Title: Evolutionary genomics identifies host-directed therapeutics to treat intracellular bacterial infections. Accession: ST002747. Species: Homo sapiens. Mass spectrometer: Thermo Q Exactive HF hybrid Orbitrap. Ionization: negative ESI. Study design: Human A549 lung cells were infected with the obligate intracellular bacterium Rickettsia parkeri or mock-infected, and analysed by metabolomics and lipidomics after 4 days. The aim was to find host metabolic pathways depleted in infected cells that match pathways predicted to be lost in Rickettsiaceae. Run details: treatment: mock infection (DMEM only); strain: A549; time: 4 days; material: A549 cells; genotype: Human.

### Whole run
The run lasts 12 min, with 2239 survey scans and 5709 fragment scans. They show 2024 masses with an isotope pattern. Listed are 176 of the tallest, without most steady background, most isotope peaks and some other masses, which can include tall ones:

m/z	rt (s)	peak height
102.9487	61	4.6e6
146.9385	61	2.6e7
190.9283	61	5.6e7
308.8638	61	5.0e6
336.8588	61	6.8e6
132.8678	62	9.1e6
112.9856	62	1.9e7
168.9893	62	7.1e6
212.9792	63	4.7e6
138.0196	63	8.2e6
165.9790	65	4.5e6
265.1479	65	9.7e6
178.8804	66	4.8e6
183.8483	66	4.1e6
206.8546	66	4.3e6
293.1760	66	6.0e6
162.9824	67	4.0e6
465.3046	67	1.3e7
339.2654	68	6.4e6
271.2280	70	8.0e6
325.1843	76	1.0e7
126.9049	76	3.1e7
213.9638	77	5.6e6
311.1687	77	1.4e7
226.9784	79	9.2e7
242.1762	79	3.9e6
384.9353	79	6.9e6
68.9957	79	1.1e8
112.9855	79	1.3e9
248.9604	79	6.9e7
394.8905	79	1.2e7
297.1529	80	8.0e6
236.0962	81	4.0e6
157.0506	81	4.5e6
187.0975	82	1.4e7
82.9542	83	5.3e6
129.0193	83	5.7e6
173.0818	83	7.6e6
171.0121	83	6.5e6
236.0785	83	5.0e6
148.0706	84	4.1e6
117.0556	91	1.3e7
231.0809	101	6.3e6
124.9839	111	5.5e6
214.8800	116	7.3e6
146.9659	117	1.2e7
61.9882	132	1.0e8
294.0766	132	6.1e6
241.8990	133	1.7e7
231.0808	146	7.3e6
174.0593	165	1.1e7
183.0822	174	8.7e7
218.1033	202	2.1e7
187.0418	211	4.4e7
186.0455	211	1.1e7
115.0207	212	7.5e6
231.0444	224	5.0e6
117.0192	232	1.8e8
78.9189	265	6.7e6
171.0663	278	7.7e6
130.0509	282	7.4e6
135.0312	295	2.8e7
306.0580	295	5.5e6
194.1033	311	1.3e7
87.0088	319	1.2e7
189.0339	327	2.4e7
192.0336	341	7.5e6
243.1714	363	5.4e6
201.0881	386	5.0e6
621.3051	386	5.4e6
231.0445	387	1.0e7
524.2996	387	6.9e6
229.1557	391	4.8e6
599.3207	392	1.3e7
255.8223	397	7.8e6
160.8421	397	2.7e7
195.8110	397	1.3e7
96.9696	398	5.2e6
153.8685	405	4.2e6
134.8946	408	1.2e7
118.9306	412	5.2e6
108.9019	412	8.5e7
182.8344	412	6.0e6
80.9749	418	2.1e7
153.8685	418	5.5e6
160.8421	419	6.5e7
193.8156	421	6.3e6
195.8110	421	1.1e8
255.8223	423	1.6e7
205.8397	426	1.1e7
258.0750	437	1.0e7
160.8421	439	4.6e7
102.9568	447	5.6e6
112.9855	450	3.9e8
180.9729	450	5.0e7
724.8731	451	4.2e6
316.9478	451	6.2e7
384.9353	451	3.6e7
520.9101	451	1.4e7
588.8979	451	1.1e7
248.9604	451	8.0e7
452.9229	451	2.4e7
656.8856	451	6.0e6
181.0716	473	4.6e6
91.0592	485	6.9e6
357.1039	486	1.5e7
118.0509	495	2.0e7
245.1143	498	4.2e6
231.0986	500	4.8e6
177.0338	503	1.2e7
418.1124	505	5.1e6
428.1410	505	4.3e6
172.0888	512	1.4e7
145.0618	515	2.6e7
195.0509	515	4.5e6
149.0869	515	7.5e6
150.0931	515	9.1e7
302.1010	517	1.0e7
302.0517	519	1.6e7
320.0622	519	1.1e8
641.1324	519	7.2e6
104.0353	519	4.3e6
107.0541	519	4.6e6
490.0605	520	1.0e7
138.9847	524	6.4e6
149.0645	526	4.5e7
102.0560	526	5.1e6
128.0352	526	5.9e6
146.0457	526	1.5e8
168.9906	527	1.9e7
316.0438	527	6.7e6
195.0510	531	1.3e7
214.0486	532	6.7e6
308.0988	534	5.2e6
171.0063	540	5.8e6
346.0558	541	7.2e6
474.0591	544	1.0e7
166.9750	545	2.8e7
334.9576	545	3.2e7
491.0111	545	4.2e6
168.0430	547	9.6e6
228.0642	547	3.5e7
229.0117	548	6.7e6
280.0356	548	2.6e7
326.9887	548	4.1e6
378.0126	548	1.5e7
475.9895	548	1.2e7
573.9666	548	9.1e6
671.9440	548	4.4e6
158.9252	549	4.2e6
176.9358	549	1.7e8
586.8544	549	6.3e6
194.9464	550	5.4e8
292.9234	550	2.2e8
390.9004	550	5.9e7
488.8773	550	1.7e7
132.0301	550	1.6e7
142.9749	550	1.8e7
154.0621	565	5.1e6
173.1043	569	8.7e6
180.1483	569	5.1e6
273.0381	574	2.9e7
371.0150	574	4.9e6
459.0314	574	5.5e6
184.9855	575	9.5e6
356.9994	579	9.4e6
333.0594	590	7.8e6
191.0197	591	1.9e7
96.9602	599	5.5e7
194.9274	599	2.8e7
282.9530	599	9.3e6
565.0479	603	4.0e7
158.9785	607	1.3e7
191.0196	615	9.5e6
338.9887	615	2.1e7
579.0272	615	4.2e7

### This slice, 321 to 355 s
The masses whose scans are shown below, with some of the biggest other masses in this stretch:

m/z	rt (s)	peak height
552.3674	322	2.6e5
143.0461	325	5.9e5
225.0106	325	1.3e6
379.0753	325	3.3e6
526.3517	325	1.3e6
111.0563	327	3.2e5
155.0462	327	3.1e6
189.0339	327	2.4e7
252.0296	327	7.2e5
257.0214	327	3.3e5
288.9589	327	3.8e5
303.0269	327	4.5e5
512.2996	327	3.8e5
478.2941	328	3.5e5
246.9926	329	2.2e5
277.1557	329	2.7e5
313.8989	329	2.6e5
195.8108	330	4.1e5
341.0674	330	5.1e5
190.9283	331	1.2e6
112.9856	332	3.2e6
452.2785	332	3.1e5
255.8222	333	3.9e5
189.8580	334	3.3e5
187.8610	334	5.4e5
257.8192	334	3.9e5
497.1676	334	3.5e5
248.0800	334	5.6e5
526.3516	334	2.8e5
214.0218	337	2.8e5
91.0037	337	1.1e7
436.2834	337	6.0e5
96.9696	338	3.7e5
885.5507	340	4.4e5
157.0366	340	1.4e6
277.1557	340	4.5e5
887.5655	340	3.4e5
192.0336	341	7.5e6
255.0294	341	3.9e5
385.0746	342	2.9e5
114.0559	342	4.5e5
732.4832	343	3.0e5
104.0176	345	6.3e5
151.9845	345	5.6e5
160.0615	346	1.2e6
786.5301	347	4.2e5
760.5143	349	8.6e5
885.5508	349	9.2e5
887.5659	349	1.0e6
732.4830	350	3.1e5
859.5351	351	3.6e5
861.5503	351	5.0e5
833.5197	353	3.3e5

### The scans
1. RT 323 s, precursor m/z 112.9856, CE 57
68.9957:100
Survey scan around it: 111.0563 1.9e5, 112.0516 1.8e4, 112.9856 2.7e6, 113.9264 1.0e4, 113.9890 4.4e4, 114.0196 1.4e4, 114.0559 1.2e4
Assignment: Tentatively Trifluoroacetic acid, O=C(O)C(F)(F)F (C2HF3O2, [M-H]-). A better scan would help confirm this.
Possible structures for C2HF3O2 [M-H]- (probability): Trifluoroacetic acid, O=C(O)C(F)(F)F, p=54% | 2,2-difluoro-2-hydroxyacetyl fluoride, O=C(F)C(O)(F)F, p=9% | 3,3,4-trifluorodioxetane, FC1OOC1(F)F, p=3% | something else, p=34%
Peak formulas, by exact mass: 68.9957 = CF3- (CO2 lost)

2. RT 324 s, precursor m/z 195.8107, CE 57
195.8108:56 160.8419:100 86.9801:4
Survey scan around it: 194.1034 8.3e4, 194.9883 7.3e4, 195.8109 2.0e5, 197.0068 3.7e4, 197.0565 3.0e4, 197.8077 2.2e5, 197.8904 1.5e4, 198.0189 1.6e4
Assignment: Likely inorganic or metal-containing ion.

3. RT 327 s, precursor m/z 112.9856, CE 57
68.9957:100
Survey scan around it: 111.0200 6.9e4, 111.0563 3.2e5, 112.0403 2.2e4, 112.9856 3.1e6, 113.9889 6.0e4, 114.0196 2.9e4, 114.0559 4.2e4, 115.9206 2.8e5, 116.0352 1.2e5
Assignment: Tentatively Trifluoroacetic acid, O=C(O)C(F)(F)F (C2HF3O2, [M-H]-). Class: Carboxylic acids and derivatives. A better scan would help confirm this.
Possible structures for C2HF3O2 [M-H]- (probability): Trifluoroacetic acid, O=C(O)C(F)(F)F, p=51% | 2,2-difluoro-2-hydroxyacetyl fluoride, O=C(F)C(O)(F)F, p=8% | difluoromethyl carbonofluoridate, O=C(F)OC(F)F, p=3% | something else, p=38%
Peak formulas, by exact mass: 68.9957 = CF3- (CO2 lost)

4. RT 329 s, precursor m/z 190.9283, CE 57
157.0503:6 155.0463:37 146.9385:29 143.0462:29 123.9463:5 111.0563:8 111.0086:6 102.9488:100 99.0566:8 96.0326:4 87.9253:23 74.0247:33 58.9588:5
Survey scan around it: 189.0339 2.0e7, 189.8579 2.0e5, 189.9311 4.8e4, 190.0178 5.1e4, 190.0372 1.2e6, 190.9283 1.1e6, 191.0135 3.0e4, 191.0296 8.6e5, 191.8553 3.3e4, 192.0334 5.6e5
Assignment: Likely iron adduct ion: FeC3H3O6-. The spectrum may be mixed.

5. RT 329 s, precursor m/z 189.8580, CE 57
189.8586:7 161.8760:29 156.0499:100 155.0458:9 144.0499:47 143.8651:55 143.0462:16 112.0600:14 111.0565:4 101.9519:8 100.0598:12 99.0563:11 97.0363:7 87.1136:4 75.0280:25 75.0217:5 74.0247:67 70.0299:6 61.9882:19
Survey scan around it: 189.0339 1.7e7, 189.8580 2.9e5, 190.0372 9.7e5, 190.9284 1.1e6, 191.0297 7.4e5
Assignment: Unknown. The spectrum may be mixed.

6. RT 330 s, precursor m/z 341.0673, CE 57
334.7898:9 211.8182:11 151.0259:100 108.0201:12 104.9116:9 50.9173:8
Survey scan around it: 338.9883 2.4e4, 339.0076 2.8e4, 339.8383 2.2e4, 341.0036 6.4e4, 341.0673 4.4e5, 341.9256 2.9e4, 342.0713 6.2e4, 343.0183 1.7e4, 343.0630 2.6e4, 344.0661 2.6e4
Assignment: No annotation.

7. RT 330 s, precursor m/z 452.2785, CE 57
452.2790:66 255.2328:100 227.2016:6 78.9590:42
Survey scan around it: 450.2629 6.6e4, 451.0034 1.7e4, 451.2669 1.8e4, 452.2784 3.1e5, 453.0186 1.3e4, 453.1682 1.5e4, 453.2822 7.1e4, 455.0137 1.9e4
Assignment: Probably LPE 16:0, C21H44NO7P, as [M-H]-.
Peak formulas, by exact mass: 452.2790 = precursor | 255.2328 = C16H31O2- (C5H12NO5P lost) | 227.2016 = C14H27O2- | 78.9590 = O3P-

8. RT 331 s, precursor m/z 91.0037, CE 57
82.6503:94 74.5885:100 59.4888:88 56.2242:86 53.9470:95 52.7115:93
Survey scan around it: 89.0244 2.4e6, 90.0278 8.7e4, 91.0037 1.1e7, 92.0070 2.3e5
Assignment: Best ion formula, uncertain: C2H3O4-. A better scan would help confirm this. Some main peaks are unassigned, so the spectrum may be mixed.

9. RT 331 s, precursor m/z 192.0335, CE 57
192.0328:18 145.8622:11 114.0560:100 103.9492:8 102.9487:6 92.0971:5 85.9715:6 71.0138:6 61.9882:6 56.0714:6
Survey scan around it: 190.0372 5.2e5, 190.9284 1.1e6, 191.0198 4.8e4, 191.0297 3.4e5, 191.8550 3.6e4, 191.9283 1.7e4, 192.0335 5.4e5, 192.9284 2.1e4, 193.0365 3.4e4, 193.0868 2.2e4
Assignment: Ion C6H10NO4S-, likely [M-H]- of C6H11NO4S; structure open. Class: Carboxylic acids and derivatives.
Possible structures for C6H11NO4S [M-H]- (probability): 2-(1-carboxyethylamino)-3-sulfanylpropanoic acid, CC(NC(CS)C(=O)O)C(=O)O, p=16% | Lactoylcysteine, CC(O)C(=O)NC(CS)C(=O)O, p=16% | something else, p=68%
Peak formulas, by exact mass: 192.0328 = precursor | 114.0560 = C5H8NO2- (CH2O2S lost) | 85.9715 = C2NOS- (C4H10O3 lost) | 71.0138 = C3H3O2- (C3H7NO2S lost)

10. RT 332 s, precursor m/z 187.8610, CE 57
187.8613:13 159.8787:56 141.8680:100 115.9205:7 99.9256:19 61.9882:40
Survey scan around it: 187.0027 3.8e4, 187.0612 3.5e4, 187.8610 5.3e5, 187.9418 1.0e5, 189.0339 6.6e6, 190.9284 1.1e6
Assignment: Likely inorganic or metal-containing ion.

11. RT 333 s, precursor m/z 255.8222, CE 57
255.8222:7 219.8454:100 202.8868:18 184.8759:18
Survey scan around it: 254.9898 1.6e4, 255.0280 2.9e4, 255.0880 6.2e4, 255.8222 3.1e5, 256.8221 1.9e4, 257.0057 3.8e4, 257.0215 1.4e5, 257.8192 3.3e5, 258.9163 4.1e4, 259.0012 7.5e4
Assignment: Likely inorganic or metal-containing ion.

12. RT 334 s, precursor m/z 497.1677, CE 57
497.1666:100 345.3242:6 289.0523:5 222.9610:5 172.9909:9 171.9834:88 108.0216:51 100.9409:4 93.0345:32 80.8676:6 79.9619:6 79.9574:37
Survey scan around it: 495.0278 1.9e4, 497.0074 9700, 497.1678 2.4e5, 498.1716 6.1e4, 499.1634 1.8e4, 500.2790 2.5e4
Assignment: Ion C24H33O7S2-, likely [M-H]- of C24H34O7S2; structure open. Class: Benzene and substituted derivatives.
Possible structures for C24H34O7S2 [M-H]- (probability): 4-dodecyl-2-(4-sulfophenoxy)benzenesulfonic acid, CCCCCCCCCCCCc1ccc(S(=O)(=O)O)c(Oc2ccc(S(=O)(=O)O)cc2)c1, p=22% | 2-dodecyl-4-(4-sulfophenoxy)benzenesulfonic acid, CCCCCCCCCCCCc1cc(Oc2ccc(S(=O)(=O)O)cc2)ccc1S(=O)(=O)O, p=7% | 2-dodecyl-6-(4-sulfophenoxy)benzenesulfonic acid, CCCCCCCCCCCCc1cccc(Oc2ccc(S(=O)(=O)O)cc2)c1S(=O)(=O)O, p=7% | 2-dodecyl-3-(2-sulfophenoxy)benzenesulfonic acid, CCCCCCCCCCCCc1c(Oc2ccccc2S(=O)(=O)O)cccc1S(=O)(=O)O, p=5% | 5-dodecyl-2-(4-sulfophenoxy)benzenesulfonic acid, CCCCCCCCCCCCc1ccc(Oc2ccc(S(=O)(=O)O)cc2)c(S(=O)(=O)O)c1, p=4% | something else, p=55%
Peak formulas, by exact mass: 497.1666 = precursor | 172.9909 = C6H5O4S- | 171.9834 = C6H4O4S-• | 108.0216 = C6H4O2-• | 93.0345 = C6H5O-

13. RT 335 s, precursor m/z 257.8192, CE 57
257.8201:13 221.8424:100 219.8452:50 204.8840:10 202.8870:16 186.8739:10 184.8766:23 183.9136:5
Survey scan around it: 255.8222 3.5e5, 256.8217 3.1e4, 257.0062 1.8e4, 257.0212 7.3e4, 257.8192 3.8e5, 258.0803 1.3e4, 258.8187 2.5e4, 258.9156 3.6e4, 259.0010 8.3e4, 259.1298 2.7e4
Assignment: Likely inorganic or metal-containing ion.

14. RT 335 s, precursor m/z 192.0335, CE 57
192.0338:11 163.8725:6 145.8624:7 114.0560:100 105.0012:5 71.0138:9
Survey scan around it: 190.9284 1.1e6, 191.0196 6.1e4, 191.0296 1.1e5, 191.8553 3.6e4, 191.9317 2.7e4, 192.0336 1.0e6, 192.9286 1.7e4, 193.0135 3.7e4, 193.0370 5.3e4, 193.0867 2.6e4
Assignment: Ion C6H10NO4S-, likely [M-H]- of C6H11NO4S; structure open. Class: Carboxylic acids and derivatives.
Possible structures for C6H11NO4S [M-H]- (probability): 2-(1-carboxyethylamino)-3-sulfanylpropanoic acid, CC(NC(CS)C(=O)O)C(=O)O, p=16% | 2-(2-sulfanylethylamino)butanedioic acid, O=C(O)CC(NCCS)C(=O)O, p=5% | something else, p=79%
Peak formulas, by exact mass: 192.0338 = precursor | 114.0560 = C5H8NO2- (CH2O2S lost) | 105.0012 = C3H5O2S- (C3H5NO2 lost) | 71.0138 = C3H3O2- (C3H7NO2S lost)

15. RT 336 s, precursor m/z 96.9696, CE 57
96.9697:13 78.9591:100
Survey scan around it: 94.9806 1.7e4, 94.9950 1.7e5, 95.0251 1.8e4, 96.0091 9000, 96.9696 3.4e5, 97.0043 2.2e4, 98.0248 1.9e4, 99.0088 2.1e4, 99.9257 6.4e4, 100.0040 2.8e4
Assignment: Ion formula H2O4P-; adduct and structure open. Possibly formed in the source.
Peak formulas, by exact mass: 96.9697 = precursor | 78.9591 = O3P- (H2O lost)

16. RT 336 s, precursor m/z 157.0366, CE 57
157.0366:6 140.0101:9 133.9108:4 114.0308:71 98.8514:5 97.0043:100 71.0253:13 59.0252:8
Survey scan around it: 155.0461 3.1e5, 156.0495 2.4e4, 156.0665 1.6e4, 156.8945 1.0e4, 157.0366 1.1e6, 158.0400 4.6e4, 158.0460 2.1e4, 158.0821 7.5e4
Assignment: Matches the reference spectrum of Allantoin. Formula C4H6N4O3, ion [M-H]-, structure N=C(O)NC1N=C(O)N=C1O. Could also be allantonin (NC(=O)Nc1[nH]c(=O)[nH]c1O).
Peak formulas, by exact mass: 157.0366 = precursor | 140.0101 = C4H2N3O3- (NH3 lost) | 114.0308 = C3H4N3O2- (HNCO lost) | 97.0043 = C3HN2O2- (CH4N2O lost) | 71.0253 = C2H3N2O- (C2H2N2O2 lost)

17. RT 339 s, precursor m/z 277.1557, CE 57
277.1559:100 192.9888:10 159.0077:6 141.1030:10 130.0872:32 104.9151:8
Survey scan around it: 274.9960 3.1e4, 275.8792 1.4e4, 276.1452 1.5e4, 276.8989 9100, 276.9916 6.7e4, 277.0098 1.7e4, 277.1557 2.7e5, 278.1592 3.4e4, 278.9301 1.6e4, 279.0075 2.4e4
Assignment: [M-H]- of C15H22N2O3; probably Phenylalanylisoleucine, CCC(C)C(NC(=O)C(N)Cc1ccccc1)C(=O)O or a near isomer. Class: Carboxylic acids and derivatives.
Possible structures for C15H22N2O3 [M-H]- (probability): Phenylalanylisoleucine, CCC(C)C(NC(=O)C(N)Cc1ccccc1)C(=O)O, p=39% | H-Phe-Leu-OH, CC(C)CC(NC(=O)C(N)Cc1ccccc1)C(=O)O, p=23% | 3-methyl-2-(1-phenylethylcarbamoylamino)pentanoic acid, CCC(C)C(NC(=O)NC(C)c1ccccc1)C(=O)O, p=3% | 3-methyl-2-(2-phenylethylcarbamoylamino)pentanoic acid, CCC(C)C(NC(=O)NCCc1ccccc1)C(=O)O, p=3% | something else, p=32%
Peak formulas, by exact mass: 277.1559 = precursor | 141.1030 = C7H13N2O- (C8H8O2 lost) | 130.0872 = C6H12NO2- (C9H9NO lost)

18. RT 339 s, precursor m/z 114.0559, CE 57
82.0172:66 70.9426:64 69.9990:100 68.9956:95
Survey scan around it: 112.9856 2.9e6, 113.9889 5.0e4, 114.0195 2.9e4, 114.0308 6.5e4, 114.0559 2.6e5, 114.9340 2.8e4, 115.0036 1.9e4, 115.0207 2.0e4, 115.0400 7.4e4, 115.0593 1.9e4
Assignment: Comes out with scan 9, whose fragments include this mass, so it may be a piece formed before the scan. Without that clue: Best ion formula, uncertain: C5H8NO2-. Some main peaks are unassigned, so the spectrum may be mixed.

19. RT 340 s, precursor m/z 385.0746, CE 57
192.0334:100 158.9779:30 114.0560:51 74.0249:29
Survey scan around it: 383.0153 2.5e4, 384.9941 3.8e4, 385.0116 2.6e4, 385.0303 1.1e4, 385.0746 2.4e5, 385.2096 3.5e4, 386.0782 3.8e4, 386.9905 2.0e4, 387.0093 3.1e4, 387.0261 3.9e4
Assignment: Appears at about the same time as scan 9, and the two masses fit one molecule, C6H11NO4S, as [M-H]- there and [2M-H]- here. The ion is then C12H21N2O8S2-.
Peak formulas, by exact mass: 192.0334 = C6H10NO4S- (C6H11NO4S lost) | 114.0560 = C5H8NO2- | 74.0249 = C2H4NO2-

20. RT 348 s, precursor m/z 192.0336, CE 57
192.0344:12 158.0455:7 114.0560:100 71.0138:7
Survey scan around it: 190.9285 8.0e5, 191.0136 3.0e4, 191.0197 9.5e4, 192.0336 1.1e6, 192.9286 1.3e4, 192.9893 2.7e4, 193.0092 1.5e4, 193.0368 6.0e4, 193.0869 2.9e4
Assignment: Ion C6H10NO4S-, likely [M-H]- of C6H11NO4S; structure open. Class: Carboxylic acids and derivatives.
Possible structures for C6H11NO4S [M-H]- (probability): 2-(1-carboxyethylamino)-3-sulfanylpropanoic acid, CC(NC(CS)C(=O)O)C(=O)O, p=16% | 2-(2-sulfanylethylamino)butanedioic acid, O=C(O)CC(NCCS)C(=O)O, p=5% | something else, p=79%
Peak formulas, by exact mass: 192.0344 = precursor | 158.0455 = C6H8NO4- (H2S lost) | 114.0560 = C5H8NO2- (CH2O2S lost) | 71.0138 = C3H3O2- (C3H7NO2S lost)

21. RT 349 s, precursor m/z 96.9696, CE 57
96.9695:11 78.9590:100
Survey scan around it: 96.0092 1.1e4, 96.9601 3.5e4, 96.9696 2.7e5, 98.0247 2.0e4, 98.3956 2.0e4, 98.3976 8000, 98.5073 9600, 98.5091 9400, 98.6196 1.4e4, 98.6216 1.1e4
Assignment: Ion formula H2O4P-; adduct and structure open. Possibly formed in the source.
Peak formulas, by exact mass: 96.9695 = precursor | 78.9590 = O3P- (H2O lost)

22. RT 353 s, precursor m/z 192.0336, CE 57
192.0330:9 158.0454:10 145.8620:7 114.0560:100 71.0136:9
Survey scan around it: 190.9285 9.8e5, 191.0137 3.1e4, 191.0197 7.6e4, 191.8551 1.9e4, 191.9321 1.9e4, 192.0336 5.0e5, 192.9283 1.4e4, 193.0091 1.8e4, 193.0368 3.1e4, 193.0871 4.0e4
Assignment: Ion C6H10NO4S-, likely [M-H]- of C6H11NO4S; structure open. Class: Carboxylic acids and derivatives.
Possible structures for C6H11NO4S [M-H]- (probability): 2-(1-carboxyethylamino)-3-sulfanylpropanoic acid, CC(NC(CS)C(=O)O)C(=O)O, p=16% | 2-(2-sulfanylethylamino)butanedioic acid, O=C(O)CC(NCCS)C(=O)O, p=5% | something else, p=79%
Peak formulas, by exact mass: 192.0330 = precursor | 158.0454 = C6H8NO4- (H2S lost) | 114.0560 = C5H8NO2- (CH2O2S lost) | 71.0136 = C3H3O2- (C3H7NO2S lost)

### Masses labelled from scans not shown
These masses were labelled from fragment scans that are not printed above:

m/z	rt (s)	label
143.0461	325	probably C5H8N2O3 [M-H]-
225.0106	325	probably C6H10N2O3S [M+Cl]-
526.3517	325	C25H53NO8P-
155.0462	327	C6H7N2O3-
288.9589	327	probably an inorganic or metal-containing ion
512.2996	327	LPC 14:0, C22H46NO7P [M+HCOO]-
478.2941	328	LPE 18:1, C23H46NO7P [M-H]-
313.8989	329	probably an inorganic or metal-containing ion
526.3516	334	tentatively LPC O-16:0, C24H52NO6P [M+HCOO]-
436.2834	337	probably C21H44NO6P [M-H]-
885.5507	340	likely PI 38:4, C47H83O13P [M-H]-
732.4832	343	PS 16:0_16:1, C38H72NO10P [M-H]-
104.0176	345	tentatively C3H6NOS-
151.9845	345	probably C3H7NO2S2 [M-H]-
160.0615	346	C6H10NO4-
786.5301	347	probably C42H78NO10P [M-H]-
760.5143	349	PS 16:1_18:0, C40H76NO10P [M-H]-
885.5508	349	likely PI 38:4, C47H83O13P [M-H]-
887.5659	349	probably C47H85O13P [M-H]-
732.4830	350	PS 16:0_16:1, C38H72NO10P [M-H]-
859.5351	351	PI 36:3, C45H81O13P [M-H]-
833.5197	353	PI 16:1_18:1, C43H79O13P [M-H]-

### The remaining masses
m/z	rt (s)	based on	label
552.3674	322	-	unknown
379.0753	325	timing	probably [2M-H]- of the molecule that gives 225.0106 (C6H10N2O3S)
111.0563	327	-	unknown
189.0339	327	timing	probably [M-H]- of the molecule that gives 225.0106 (C6H10N2O3S)
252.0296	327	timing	probably [M+NO3]- of the molecule that gives 225.0106 (C6H10N2O3S)
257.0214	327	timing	probably [M-H+HCOONa]- of the molecule that gives 225.0106 (C6H10N2O3S)
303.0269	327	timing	probably [M+CF3COO]- of the molecule that gives 225.0106 (C6H10N2O3S)
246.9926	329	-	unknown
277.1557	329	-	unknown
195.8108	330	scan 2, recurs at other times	probably an inorganic or metal-containing ion (perhaps background, or a peak's tail)
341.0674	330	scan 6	unknown
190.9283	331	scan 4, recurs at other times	probably an iron adduct ion (perhaps background, or a peak's tail)
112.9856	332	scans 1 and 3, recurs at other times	tentatively Trifluoroacetic acid, C2HF3O2 [M-H]-, usually a lab contaminant (perhaps background, or a peak's tail)
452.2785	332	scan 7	likely LPE 16:0, C21H44NO7P [M-H]-
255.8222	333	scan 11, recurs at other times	probably an inorganic or metal-containing ion (perhaps background, or a peak's tail)
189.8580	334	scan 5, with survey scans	probably an isotope peak of 187.8610
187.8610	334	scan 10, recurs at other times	probably an inorganic or metal-containing ion (perhaps background, or a peak's tail)
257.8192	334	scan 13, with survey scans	probably an isotope peak of 255.8222
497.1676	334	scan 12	probably C24H34O7S2 [M-H]-
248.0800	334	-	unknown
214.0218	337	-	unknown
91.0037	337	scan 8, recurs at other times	tentatively C2H3O4- (the spectrum may be mixed) (perhaps background, or a peak's tail)
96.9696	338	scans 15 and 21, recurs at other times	probably H2O4P- (perhaps background, or a peak's tail)
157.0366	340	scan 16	putatively Allantoin or an isomer, C4H6N4O3 [M-H]-
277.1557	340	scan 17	likely Phenylalanylisoleucine or an isomer, C15H22N2O3 [M-H]-
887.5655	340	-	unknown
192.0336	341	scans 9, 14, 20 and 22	probably C6H11NO4S [M-H]-
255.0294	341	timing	probably [M+NO3]- of the molecule that gives 192.0336 (C6H11NO4S)
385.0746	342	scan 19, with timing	probably [2M-H]- of the molecule that gives 192.0336 (C6H11NO4S)
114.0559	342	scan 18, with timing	C5H8NO2-, probably an in-source fragment of the molecule that gives 192.0336 (C6H11NO4S)
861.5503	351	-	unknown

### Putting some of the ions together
- At 325 s, 6 masses probably come from one molecule, C6H10N2O3S: 225.0106 [M+Cl]-, 189.0339 [M-H]-, 252.0296 [M+NO3]-, 257.0214 [M-H+HCOONa]-, 303.0269 [M+CF3COO]- and 379.0753 [2M-H]-.
- At 341 s, 4 masses probably come from one molecule, C6H11NO4S: 192.0336 [M-H]-, 255.0294 [M+NO3]-, 385.0746 [2M-H]- and 114.0559 fragment.